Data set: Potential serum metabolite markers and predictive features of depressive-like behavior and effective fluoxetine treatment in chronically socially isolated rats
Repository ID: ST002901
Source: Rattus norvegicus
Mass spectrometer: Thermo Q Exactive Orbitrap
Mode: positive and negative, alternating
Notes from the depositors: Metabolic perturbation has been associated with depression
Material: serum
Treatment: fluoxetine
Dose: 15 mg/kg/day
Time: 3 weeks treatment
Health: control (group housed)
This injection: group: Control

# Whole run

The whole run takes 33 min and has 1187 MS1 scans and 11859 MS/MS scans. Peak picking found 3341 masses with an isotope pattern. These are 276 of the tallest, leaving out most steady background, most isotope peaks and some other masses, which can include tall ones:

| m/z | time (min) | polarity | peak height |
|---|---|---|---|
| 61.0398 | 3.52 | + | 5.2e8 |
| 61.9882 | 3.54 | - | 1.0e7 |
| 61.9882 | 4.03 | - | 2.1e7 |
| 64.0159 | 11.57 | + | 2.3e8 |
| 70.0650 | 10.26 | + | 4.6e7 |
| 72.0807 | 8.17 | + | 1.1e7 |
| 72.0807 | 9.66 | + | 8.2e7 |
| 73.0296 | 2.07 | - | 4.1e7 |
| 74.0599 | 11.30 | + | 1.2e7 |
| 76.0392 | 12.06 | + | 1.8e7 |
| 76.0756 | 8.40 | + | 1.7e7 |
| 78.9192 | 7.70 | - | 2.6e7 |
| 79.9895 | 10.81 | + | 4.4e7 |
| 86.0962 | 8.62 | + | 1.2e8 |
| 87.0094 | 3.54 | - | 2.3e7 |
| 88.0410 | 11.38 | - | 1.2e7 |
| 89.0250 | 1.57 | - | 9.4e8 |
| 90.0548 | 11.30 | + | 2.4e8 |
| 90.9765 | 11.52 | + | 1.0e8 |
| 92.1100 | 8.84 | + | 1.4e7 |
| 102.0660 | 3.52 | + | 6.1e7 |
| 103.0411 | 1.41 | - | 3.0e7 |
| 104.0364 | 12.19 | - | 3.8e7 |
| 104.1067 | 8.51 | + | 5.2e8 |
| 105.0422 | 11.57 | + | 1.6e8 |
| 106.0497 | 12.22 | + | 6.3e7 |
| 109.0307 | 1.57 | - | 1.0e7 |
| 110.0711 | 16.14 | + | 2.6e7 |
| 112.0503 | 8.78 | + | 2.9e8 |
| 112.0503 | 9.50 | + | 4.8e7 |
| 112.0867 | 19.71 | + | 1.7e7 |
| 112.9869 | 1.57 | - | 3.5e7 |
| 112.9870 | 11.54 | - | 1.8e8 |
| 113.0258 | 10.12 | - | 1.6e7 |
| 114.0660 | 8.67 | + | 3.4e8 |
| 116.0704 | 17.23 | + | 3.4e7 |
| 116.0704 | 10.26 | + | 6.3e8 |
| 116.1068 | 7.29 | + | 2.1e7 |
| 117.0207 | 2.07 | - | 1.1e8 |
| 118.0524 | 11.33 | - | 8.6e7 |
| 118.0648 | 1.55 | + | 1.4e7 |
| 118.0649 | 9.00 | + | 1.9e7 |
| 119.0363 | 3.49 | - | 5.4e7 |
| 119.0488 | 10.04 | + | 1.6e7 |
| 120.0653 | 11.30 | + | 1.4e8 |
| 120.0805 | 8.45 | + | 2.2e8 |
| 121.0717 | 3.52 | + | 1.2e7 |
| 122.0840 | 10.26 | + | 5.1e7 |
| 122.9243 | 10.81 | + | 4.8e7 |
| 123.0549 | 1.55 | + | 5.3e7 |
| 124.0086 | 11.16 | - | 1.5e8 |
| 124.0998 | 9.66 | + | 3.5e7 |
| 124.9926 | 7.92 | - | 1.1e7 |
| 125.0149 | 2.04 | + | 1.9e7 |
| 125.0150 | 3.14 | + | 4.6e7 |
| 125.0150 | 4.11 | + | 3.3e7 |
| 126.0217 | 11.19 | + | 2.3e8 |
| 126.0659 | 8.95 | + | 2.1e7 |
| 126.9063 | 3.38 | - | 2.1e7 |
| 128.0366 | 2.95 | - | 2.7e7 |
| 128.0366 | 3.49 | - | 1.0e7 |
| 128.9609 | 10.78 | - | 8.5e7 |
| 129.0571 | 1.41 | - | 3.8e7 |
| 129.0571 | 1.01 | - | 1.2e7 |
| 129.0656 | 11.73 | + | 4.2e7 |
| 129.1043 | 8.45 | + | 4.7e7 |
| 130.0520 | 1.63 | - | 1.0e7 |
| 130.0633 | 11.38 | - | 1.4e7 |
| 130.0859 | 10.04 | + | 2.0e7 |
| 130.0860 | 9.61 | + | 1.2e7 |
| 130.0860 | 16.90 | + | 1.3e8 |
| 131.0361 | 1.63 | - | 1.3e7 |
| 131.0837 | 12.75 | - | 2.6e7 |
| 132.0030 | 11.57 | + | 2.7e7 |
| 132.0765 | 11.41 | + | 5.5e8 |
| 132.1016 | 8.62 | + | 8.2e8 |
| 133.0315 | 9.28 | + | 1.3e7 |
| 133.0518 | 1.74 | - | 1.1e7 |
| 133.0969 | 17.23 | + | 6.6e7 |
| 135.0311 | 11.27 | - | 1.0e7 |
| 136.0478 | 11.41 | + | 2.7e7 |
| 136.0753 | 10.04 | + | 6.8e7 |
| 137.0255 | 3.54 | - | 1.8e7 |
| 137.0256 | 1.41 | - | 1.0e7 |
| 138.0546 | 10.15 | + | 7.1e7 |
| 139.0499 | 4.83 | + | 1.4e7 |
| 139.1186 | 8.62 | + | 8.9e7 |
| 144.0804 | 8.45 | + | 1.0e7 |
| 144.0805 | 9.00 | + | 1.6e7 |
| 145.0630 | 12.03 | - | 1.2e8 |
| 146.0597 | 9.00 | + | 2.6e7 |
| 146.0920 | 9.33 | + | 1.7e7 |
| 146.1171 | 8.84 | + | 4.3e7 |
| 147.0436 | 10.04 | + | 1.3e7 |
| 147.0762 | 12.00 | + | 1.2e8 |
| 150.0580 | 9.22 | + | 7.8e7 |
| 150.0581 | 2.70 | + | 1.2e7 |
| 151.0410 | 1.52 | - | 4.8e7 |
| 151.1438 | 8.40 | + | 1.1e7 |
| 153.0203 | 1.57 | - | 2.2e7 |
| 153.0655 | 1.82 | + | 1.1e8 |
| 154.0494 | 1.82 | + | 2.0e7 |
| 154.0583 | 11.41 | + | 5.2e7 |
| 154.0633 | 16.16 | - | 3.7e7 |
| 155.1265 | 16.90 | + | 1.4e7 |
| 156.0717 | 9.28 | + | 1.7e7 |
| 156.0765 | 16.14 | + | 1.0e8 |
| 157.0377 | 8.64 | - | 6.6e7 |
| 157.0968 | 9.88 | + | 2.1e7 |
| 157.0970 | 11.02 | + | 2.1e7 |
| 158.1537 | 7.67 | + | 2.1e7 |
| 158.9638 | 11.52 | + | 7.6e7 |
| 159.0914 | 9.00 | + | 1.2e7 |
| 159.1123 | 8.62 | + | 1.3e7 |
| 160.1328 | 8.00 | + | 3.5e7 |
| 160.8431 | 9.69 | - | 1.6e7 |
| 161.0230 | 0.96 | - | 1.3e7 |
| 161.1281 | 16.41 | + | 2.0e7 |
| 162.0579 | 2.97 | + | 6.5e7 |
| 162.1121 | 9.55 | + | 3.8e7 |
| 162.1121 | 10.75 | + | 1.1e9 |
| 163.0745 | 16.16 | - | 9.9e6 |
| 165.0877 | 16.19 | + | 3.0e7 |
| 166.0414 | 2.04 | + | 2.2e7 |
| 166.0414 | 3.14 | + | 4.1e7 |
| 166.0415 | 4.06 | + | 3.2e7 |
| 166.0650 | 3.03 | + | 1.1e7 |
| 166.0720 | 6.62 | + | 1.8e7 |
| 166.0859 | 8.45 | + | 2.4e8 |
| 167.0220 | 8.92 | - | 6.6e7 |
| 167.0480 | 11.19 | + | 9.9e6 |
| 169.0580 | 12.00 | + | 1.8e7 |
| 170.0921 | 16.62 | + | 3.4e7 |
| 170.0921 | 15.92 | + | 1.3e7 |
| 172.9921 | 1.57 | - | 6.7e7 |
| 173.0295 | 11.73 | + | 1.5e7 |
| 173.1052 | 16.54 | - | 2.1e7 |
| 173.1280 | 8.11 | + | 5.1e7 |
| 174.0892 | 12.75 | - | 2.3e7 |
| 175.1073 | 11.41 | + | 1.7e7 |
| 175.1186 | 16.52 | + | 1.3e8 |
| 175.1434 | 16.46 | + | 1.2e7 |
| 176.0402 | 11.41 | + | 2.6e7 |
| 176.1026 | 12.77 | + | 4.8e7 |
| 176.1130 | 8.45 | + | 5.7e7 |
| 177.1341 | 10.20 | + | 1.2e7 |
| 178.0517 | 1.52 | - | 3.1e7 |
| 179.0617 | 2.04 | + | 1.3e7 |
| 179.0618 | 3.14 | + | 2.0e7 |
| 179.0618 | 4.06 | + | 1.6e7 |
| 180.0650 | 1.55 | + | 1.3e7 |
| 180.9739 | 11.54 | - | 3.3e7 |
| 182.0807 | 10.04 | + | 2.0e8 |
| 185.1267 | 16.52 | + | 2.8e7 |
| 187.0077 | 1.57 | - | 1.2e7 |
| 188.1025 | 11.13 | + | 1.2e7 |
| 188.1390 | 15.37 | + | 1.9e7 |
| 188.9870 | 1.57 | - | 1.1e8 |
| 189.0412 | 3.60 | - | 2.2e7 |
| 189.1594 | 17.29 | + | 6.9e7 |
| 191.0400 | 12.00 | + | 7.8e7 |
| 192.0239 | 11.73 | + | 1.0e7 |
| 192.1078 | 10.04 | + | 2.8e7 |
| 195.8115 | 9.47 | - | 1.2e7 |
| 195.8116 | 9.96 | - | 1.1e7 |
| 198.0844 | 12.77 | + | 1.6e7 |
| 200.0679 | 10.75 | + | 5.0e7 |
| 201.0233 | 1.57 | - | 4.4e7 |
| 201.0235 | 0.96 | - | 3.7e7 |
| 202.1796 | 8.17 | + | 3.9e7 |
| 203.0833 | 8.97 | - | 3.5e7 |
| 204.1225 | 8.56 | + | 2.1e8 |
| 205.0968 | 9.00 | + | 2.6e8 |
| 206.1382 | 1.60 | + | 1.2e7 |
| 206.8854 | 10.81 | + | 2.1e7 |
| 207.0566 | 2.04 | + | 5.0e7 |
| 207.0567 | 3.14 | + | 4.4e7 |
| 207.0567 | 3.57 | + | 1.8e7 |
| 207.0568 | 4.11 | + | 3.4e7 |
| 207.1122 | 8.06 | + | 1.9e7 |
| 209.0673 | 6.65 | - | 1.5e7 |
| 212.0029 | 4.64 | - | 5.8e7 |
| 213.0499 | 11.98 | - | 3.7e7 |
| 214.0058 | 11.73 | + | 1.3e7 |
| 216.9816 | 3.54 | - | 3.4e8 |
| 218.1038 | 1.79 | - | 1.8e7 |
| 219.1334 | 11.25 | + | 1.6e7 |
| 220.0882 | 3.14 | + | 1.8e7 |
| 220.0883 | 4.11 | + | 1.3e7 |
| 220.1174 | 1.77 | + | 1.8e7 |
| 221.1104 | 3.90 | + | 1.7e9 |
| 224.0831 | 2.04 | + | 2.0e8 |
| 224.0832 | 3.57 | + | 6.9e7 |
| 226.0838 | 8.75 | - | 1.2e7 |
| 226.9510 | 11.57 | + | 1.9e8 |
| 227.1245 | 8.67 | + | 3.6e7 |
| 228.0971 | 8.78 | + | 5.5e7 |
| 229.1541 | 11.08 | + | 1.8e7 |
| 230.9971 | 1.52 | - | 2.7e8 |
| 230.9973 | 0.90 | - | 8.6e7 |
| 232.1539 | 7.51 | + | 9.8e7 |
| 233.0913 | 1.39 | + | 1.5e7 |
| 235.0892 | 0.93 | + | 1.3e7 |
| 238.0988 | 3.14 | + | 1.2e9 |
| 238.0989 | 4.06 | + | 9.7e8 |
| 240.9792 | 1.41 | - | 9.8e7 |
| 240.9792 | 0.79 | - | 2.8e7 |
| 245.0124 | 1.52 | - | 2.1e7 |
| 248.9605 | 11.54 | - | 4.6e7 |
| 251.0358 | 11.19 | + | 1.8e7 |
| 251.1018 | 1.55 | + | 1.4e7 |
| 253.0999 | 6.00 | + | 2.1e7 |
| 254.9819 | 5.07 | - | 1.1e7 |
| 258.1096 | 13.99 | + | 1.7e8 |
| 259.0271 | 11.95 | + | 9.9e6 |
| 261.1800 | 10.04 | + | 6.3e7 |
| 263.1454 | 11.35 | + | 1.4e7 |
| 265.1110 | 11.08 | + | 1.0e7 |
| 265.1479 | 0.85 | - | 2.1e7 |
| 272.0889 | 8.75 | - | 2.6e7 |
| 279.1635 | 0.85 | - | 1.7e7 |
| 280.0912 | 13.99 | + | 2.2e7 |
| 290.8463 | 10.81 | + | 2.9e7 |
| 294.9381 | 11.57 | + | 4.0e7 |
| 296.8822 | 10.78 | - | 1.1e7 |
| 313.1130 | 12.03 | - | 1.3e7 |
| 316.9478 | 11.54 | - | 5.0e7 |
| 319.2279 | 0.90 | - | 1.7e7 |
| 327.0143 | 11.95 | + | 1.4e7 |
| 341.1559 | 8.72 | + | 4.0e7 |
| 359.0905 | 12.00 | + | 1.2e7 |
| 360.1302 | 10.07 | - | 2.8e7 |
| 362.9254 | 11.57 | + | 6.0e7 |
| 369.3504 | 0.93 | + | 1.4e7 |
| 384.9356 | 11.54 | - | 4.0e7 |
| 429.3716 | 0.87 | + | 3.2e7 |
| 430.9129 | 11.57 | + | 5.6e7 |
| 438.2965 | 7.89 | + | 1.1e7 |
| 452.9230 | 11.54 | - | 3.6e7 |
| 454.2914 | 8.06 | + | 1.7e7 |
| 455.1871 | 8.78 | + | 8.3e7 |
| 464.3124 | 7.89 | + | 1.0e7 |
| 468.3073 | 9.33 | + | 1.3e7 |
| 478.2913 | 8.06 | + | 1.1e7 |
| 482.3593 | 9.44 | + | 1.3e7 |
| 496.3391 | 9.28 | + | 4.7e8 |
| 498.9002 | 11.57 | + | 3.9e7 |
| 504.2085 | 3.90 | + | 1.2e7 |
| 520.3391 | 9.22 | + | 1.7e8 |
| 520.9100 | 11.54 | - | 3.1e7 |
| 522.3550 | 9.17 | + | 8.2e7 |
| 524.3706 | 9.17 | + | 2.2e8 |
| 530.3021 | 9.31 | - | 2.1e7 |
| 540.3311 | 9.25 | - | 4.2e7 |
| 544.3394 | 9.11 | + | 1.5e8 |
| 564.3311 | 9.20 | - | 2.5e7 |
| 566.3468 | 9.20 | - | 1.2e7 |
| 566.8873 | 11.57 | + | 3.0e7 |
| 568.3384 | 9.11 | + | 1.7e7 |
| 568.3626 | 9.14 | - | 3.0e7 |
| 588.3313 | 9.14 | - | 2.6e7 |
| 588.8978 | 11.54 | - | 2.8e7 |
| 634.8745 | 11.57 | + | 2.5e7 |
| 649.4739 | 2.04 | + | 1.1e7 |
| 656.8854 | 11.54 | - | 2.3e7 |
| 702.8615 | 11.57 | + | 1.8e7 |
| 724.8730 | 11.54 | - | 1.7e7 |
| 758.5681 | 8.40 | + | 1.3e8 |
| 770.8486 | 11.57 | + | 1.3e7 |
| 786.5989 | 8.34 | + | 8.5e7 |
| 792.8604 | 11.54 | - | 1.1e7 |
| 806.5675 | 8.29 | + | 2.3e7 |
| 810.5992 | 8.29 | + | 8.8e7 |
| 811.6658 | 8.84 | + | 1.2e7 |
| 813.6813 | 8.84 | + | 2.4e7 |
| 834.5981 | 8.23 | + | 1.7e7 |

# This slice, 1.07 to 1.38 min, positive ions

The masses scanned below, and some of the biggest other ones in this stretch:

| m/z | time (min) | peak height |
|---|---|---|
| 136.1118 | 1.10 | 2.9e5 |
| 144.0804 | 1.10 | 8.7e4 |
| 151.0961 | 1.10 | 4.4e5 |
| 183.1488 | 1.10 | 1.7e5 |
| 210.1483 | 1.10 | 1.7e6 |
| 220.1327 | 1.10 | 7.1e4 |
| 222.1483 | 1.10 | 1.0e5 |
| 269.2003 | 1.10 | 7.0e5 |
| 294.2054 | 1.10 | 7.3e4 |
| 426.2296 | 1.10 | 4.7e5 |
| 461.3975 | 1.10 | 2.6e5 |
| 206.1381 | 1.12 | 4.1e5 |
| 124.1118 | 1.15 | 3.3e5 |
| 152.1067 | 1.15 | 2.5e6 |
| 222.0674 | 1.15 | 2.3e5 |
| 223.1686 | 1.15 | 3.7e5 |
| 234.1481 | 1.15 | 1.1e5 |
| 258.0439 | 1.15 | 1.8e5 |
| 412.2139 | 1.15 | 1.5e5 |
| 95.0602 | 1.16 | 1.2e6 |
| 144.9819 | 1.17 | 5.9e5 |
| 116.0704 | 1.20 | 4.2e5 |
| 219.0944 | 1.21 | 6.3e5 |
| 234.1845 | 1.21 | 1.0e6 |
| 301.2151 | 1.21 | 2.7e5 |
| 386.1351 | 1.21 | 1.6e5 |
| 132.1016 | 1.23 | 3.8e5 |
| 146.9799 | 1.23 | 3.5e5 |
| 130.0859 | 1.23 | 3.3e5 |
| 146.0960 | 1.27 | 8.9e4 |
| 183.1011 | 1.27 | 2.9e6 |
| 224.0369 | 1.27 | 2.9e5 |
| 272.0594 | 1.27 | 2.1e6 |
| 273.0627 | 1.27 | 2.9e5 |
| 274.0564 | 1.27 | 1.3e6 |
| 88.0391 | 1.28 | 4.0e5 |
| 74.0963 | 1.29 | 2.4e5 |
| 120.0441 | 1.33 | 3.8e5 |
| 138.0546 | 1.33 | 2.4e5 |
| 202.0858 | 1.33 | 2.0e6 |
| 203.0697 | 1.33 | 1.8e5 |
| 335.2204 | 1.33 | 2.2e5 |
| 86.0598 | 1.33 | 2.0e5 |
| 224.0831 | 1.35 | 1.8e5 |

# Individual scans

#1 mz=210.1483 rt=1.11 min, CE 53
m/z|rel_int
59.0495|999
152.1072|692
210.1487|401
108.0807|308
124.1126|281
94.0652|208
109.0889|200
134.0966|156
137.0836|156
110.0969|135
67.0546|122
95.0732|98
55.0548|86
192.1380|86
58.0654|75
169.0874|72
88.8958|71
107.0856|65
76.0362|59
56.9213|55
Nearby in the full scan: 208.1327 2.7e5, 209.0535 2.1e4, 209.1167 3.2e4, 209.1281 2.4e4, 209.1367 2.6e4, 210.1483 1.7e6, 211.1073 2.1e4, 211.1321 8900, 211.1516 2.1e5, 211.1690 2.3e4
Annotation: Composition C12H20NO2+; not identified further. (p = 0.99).
Peak formulas, by exact mass:
- 210.1487 C12H20NO2+ precursor
- 192.1380 C12H18NO+ (H2O lost)
- 152.1072 C9H14NO+ (C3H6O lost)
- 137.0836 C8H11NO+•
- 134.0966 C9H12N+ (C3H8O2 lost)
- 124.1126 C8H14N+ (C4H6O2 lost)
- 110.0969 C7H12N+ (C5H8O2 lost)
- 108.0807 C7H10N+ (C5H10O2 lost)
- 107.0856 C8H11+ (C4H9NO2 lost)
- 94.0652 C6H8N+ (C6H12O2 lost)
- 67.0546 C5H7+ (C7H13NO2 lost)
- 59.0495 C3H7O+ (C9H13NO lost)
- 58.0654 C3H8N+ (C9H12O2 lost)
- 55.0548 C4H7+ (C8H13NO2 lost)

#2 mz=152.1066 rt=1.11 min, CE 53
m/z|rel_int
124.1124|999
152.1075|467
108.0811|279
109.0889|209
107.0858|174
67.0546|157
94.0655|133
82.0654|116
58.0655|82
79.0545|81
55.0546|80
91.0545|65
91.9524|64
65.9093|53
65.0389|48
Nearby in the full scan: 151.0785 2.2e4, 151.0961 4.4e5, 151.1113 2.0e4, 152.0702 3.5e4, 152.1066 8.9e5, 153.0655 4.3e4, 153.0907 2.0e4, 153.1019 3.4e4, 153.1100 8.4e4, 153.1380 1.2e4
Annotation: Elutes with scan 1, whose fragments include this mass, so it may be a piece broken off in the ion source. From this scan alone: Composition C9H14NO+; not identified further. (p = 0.99).
Peak formulas, by exact mass:
- 152.1075 C9H14NO+ precursor
- 124.1124 C8H14N+ (CO lost)
- 108.0811 C7H10N+ (C2H4O lost)
- 107.0858 C8H11+ (CH3NO lost)
- 94.0655 C6H8N+ (C3H6O lost)
- 91.0545 C7H7+ (C2H7NO lost)
- 82.0654 C5H8N+ (C4H6O lost)
- 79.0545 C6H7+ (C3H7NO lost)
- 67.0546 C5H7+ (C4H7NO lost)
- 65.0389 C5H5+ (C4H9NO lost)
- 58.0655 C3H8N+ (C6H6O lost)
- 55.0546 C4H7+ (C5H7NO lost)

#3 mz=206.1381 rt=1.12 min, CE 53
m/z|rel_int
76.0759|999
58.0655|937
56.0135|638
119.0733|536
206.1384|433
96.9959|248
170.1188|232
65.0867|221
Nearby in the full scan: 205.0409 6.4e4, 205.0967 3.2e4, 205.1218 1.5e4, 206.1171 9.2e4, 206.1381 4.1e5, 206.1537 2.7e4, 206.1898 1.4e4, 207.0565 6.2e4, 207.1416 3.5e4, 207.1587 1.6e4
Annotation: [M+H]+ of C9H19NO4; best candidate, uncertain: Dexpanthenol, CC(C)(CO)C(O)C(=O)NCCCO. (p = 0.56).
Peak formulas, by exact mass:
- 206.1384 C9H20NO4+ precursor
- 170.1188 C9H16NO2+ (2 H2O lost)
- 119.0733 C8H9N+•
- 76.0759 C3H10NO+ (C6H10O3 lost)
- 58.0655 C3H8N+ (C6H12O4 lost)
- 56.0135 C2H2NO+
Possible structures for C9H19NO4 [M+H]+ (probability):
- Dexpanthenol, CC(C)(CO)C(O)C(=O)NCCCO (56%)
- other (44%)

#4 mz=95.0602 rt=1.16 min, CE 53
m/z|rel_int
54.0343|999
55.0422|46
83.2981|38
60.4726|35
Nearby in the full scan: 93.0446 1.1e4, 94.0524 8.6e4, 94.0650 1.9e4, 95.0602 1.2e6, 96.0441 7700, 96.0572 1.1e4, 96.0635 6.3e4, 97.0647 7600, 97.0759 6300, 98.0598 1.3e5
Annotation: Composition C5H7N2+; not identified further. May be an in-source fragment. (p = 1.00).
Peak formulas, by exact mass:
- 54.0343 C3H4N+ (C2H3N lost)

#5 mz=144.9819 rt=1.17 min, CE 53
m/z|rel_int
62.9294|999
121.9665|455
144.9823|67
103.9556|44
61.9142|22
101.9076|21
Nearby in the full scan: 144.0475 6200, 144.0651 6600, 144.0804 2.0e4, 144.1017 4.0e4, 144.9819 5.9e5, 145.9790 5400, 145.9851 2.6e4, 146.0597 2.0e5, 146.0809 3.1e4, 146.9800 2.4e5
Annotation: Reads as inorganic or metal-containing ion. (p = 0.80)

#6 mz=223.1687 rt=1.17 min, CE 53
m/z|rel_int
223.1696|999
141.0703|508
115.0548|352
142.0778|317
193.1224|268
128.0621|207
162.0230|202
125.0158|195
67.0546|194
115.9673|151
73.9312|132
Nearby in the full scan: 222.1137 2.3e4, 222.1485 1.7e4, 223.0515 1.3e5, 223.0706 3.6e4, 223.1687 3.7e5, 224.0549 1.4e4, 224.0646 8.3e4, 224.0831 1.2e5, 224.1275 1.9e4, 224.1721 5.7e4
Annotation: Tentative composition C14H23O2+.

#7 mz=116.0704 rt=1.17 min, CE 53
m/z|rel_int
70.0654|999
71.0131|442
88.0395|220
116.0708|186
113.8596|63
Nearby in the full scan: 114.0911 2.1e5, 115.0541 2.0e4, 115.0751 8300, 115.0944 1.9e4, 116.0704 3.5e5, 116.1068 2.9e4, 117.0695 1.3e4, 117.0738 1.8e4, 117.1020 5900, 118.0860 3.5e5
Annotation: Ion C5H10NO2+, likely [M+H]+ of C5H9NO2; structure open. (p = 0.88). Class: Carboxylic acids and derivatives.
Peak formulas, by exact mass:
- 116.0708 C5H10NO2+ precursor
- 88.0395 C3H6NO2+ (C2H4 lost)
- 71.0131 C3H3O2+ (C2H7N lost)
- 70.0654 C4H8N+ (CH2O2 lost)
Possible structures for C5H9NO2 [M+H]+ (probability):
- Proline, O=C(O)C1CCCN1 (41%)
- other (59%)

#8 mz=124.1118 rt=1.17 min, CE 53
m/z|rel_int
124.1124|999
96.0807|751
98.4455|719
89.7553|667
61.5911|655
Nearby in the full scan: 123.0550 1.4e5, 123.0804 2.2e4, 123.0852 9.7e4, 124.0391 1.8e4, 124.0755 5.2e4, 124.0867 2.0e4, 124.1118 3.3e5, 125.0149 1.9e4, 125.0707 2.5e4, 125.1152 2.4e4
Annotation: Composition C8H14N+; not identified further. A better scan would help confirm this. Some main peaks are unassigned, so the spectrum may be mixed.

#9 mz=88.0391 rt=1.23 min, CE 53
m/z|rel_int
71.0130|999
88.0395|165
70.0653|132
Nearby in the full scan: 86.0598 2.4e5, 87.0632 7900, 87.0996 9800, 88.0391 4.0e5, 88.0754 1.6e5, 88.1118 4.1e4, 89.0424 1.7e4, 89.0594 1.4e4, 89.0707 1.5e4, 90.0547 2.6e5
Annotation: Composition C3H6NO2+; not identified further. (p = 1.00).
Peak formulas, by exact mass:
- 88.0395 C3H6NO2+ precursor
- 71.0130 C3H3O2+ (NH3 lost)

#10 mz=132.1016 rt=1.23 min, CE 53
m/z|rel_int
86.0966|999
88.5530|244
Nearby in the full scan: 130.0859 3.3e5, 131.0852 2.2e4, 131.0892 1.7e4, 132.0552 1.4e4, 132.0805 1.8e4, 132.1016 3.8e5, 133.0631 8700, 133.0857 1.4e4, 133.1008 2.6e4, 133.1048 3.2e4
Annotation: Ion C6H14NO2+, likely [M+H]+ of C6H13NO2; structure open. (p = 0.74). Class: Carboxylic acids and derivatives. A better scan would help confirm this.
Peak formulas, by exact mass:
- 86.0966 C5H12N+ (CH2O2 lost)
Possible structures for C6H13NO2 [M+H]+ (probability):
- Isoleucine, CCC(C)C(N)C(=O)O (25%)
- Leucine, CC(C)CC(N)C(=O)O (4%)
- other (71%)

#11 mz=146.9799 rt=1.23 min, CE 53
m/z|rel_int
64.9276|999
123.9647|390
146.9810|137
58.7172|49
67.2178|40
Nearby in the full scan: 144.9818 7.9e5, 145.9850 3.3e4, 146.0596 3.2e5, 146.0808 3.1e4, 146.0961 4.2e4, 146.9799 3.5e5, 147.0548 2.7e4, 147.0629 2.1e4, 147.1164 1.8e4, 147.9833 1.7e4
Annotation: Reads as inorganic or metal-containing ion. (p = 0.80)

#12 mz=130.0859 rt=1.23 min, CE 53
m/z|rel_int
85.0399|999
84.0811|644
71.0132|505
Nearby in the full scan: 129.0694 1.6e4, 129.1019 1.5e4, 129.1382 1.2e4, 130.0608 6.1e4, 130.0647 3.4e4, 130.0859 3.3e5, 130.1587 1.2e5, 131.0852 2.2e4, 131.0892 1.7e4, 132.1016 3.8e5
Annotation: Ion C6H12NO2+, likely [M+H]+ of C6H11NO2; structure open. (p = 0.94).
Peak formulas, by exact mass:
- 84.0811 C5H10N+ (CH2O2 lost)
- 71.0132 C3H3O2+ (C3H9N lost)

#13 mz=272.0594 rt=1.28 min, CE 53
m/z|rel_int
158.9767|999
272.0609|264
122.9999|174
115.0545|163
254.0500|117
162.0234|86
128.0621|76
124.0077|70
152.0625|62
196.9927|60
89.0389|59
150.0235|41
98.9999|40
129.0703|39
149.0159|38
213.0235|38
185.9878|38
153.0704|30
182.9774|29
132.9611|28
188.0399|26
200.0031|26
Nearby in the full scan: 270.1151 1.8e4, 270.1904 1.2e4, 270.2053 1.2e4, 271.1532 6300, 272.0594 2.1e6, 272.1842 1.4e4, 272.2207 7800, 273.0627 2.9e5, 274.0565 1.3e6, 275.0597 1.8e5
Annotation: Ion C13H16Cl2NO+, likely [M+H]+ of C13H15Cl2NO; structure open. (p = 0.80). Class: Benzene and substituted derivatives.
Peak formulas, by exact mass:
- 272.0609 C13H16Cl2NO+ precursor
- 254.0500 C13H14Cl2N+ (H2O lost)
- 196.9927 C10H7Cl2+ (C3H9NO lost)
- 158.9767 C7H5Cl2+ (C6H11NO lost)
- 122.9999 C7H4Cl+ (C6H12ClNO lost)
- 115.0545 C9H7+ (C4H9Cl2NO lost)
- 98.9999 C5H4Cl+ (C8H12ClNO lost)
- 89.0389 C7H5+ (C6H11Cl2NO lost)
Possible structures for C13H15Cl2NO [M+H]+ (probability):
- CNC1(c2cccc(Cl)c2Cl)CCCCC1=O (in silico) (9%)
- CNC1(c2ccc(Cl)c(Cl)c2)CCCCC1=O (in silico) (5%)
- other (86%)

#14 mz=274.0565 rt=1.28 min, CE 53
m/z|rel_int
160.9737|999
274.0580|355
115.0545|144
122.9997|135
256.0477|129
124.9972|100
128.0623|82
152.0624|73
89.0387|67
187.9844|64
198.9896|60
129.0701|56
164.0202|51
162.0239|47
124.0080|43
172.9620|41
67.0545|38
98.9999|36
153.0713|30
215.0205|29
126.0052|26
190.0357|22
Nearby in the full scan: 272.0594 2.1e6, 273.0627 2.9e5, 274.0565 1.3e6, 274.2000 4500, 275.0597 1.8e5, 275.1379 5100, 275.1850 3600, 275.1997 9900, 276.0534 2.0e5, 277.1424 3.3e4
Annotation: Tentative composition C13H16Cl2NO+. What was isolated is the M+2 isotope of that ion.

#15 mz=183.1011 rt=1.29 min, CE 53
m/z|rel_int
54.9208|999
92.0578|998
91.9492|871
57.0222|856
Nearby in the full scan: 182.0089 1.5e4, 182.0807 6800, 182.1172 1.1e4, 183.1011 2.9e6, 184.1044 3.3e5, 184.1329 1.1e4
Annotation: Tentative composition C10H15O3+. Some main peaks are unassigned, so the spectrum may be mixed.

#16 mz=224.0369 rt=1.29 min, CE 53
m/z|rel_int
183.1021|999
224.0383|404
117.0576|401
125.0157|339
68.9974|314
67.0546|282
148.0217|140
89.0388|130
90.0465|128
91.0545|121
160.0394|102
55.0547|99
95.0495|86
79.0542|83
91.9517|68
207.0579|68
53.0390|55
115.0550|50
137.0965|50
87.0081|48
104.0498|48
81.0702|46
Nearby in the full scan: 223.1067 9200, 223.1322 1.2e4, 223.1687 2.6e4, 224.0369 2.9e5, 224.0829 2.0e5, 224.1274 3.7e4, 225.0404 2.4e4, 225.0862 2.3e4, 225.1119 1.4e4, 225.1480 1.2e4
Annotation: Tentative composition C10H10NO3S+. (p = 0.70).
Peak formulas, by exact mass:
- 224.0383 C10H10NO3S+ precursor
- 160.0394 C9H6NO2+ (CH4OS lost)
- 148.0217 C8H6NS+ (C2H4O3 lost)
- 117.0576 C8H7N+•
- 115.0550 C9H7+ (CH3NO3S lost)
- 104.0498 C7H6N+ (C3H4O3S lost)
- 95.0495 C6H7O+ (C4H3NO2S lost)
- 91.0545 C7H7+ (C3H3NO3S lost)
- 90.0465 C7H6+•
- 89.0388 C7H5+ (C3H5NO3S lost)
- 87.0081 C3H3O3+ (C7H7NS lost)
- 79.0542 C6H7+ (C4H3NO3S lost)
- 68.9974 C3HO2+ (C7H9NOS lost)
- 67.0546 C5H7+ (C5H3NO3S lost)
- 55.0547 C4H7+ (C6H3NO3S lost)
- 53.0390 C4H5+ (C6H5NO3S lost)
Possible structures for C10H9NO3S [M+H]+ (probability):
- 2-methylsulfonyl-1H-indole-3-carbaldehyde, CS(=O)(=O)c1[nH]c2ccccc2c1C=O (33%)
- 3-methylsulfonyl-1H-quinolin-4-one, CS(=O)(=O)c1c[nH]c2ccccc2c1=O (23%)
- other (44%)

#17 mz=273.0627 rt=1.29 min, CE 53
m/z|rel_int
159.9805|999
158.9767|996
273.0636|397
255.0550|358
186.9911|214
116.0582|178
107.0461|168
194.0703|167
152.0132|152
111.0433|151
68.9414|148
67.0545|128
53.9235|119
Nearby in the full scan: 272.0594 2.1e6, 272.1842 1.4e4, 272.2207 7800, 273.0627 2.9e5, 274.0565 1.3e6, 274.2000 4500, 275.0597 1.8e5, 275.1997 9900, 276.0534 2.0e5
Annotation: Tentative composition C13H16Cl2NO+. What was isolated is the M+1 isotope of that ion.

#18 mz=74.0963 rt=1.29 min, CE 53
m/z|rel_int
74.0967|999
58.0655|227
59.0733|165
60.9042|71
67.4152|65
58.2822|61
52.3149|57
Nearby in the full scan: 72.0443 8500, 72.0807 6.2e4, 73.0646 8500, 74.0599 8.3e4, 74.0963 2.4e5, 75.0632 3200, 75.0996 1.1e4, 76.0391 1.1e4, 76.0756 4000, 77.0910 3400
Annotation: Ion C4H12N+, likely [M+H]+ of C4H11N; structure open. (p = 0.74). Class: Organonitrogen compounds.
Peak formulas, by exact mass:
- 74.0967 C4H12N+ precursor
- 58.0655 C3H8N+ (CH4 lost)
Possible structures (probability):
- N,N-Dimethylethylamine, CCN(C)C as [M+H]+ (14%)
- Tetramethylammonium, C[N+](C)(C)C as [M]+ (6%)
- Diethylamine, CCNCC as [M+H]+ (4%)
- Sec-Butylamine, CCC(C)N as [M+H]+ (4%)
- N-Butylamine, CCCCN as [M+H]+ (4%)
- other (68%)

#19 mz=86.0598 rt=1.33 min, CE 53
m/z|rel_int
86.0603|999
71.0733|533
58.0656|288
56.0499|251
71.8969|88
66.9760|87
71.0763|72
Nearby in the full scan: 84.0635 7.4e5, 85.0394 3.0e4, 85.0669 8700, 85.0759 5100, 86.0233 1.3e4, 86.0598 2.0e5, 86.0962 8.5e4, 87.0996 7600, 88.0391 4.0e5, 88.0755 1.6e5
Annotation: Ion C4H8NO+, likely [M+H]+ of C4H7NO; structure open.

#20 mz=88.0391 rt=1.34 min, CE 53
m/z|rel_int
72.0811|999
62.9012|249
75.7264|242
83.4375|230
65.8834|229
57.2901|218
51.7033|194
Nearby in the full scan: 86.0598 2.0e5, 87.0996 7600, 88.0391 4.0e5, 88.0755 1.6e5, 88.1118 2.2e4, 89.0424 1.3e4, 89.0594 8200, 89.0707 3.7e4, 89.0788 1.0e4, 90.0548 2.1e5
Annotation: Composition C3H6NO2+; not identified further. Some main peaks are unassigned, so the spectrum may be mixed.

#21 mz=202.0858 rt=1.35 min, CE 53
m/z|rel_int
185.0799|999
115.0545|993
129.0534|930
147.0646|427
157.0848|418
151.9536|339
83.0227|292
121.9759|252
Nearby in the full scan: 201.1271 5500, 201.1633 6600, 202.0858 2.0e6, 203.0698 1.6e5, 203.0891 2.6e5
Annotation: Tentative composition C12H12NO2+. Some main peaks are unassigned, so the spectrum may be mixed.

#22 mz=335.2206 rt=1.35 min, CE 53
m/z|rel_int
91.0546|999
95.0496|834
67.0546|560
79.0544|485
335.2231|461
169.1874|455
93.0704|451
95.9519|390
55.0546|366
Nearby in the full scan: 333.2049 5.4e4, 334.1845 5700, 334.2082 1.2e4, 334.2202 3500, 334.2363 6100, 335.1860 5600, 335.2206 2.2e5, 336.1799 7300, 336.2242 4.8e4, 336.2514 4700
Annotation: A weak lead: FA 20:5;O2, C20H30O4, [M+H]+. (p = 0.62).
Peak formulas, by exact mass:
- 335.2231 C20H31O4+ precursor
- 95.0496 C6H7O+
- 93.0704 C7H9+
- 91.0546 C7H7+
- 79.0544 C6H7+
- 67.0546 C5H7+
- 55.0546 C4H7+

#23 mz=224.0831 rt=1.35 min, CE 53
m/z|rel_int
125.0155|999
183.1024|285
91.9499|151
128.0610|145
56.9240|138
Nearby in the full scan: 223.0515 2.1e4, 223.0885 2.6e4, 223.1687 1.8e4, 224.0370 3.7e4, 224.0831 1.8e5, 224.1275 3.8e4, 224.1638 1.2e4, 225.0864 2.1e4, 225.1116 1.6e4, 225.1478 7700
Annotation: Tentative composition C12H15ClNO+. (p = 0.52).
Peak formulas, by exact mass:
- 125.0155 C7H6Cl+ (C5H9NO lost)

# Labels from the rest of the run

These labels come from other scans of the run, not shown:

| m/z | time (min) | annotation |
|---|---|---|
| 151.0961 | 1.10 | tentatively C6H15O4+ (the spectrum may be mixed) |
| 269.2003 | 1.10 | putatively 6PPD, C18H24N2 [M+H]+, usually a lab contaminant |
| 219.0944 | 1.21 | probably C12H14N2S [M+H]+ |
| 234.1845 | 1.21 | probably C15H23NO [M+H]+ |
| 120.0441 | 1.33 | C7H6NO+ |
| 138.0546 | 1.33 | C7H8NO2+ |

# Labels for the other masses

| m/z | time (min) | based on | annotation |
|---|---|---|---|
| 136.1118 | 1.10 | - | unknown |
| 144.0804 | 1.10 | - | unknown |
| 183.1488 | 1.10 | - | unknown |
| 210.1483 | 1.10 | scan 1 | C12H20NO2+ |
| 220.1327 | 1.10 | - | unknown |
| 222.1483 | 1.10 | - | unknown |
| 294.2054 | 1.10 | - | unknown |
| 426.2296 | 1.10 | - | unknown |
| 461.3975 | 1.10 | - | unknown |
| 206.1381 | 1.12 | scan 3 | tentatively Dexpanthenol, C9H19NO4 [M+H]+ |
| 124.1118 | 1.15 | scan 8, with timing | C8H14N+, probably an in-source fragment of the molecule that gives 152.1067 (C9H14NO+) |
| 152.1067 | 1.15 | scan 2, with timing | C9H14NO+, probably an in-source fragment of the molecule that gives 210.1483 (C12H20NO2+) |
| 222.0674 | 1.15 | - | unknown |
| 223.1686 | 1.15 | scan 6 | tentatively C14H23O2+ |
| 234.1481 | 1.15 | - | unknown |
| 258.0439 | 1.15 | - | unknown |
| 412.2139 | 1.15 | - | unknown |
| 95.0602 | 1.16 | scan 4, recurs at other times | C5H7N2+ (perhaps background, or a peak's tail) |
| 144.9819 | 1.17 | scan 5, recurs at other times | probably an inorganic or metal-containing ion (perhaps background, or a peak's tail) |
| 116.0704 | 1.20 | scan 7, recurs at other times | probably C5H9NO2 [M+H]+ (perhaps background, or a peak's tail) |
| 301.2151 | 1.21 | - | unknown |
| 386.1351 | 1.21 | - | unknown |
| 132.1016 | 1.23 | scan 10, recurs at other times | probably C6H13NO2 [M+H]+ (perhaps background, or a peak's tail) |
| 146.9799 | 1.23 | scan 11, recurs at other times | probably an inorganic or metal-containing ion (perhaps background, or a peak's tail) |
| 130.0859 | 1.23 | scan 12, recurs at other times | probably C6H11NO2 [M+H]+ (perhaps background, or a peak's tail) |
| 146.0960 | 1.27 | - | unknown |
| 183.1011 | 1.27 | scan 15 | tentatively C10H15O3+ (the spectrum may be mixed) |
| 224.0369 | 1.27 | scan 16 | tentatively C10H10NO3S+ |
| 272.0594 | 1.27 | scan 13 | probably C13H15Cl2NO [M+H]+ |
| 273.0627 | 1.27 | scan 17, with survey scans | probably an isotope peak of 272.0594 |
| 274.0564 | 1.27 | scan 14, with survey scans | probably an isotope peak of 272.0594 |
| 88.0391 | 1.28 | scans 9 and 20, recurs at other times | C3H6NO2+ (perhaps background, or a peak's tail) |
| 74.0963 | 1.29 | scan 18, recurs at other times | probably C4H11N [M+H]+ (perhaps background, or a peak's tail) |
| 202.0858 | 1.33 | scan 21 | tentatively C12H12NO2+ (the spectrum may be mixed) |
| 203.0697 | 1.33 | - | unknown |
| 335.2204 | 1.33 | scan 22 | tentatively FA 20:5;O2, C20H30O4 [M+H]+ |
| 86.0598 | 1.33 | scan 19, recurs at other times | probably C4H7NO [M+H]+ (perhaps background, or a peak's tail) |
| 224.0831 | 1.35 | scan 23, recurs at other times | tentatively C12H15ClNO+ (perhaps background, or a peak's tail) |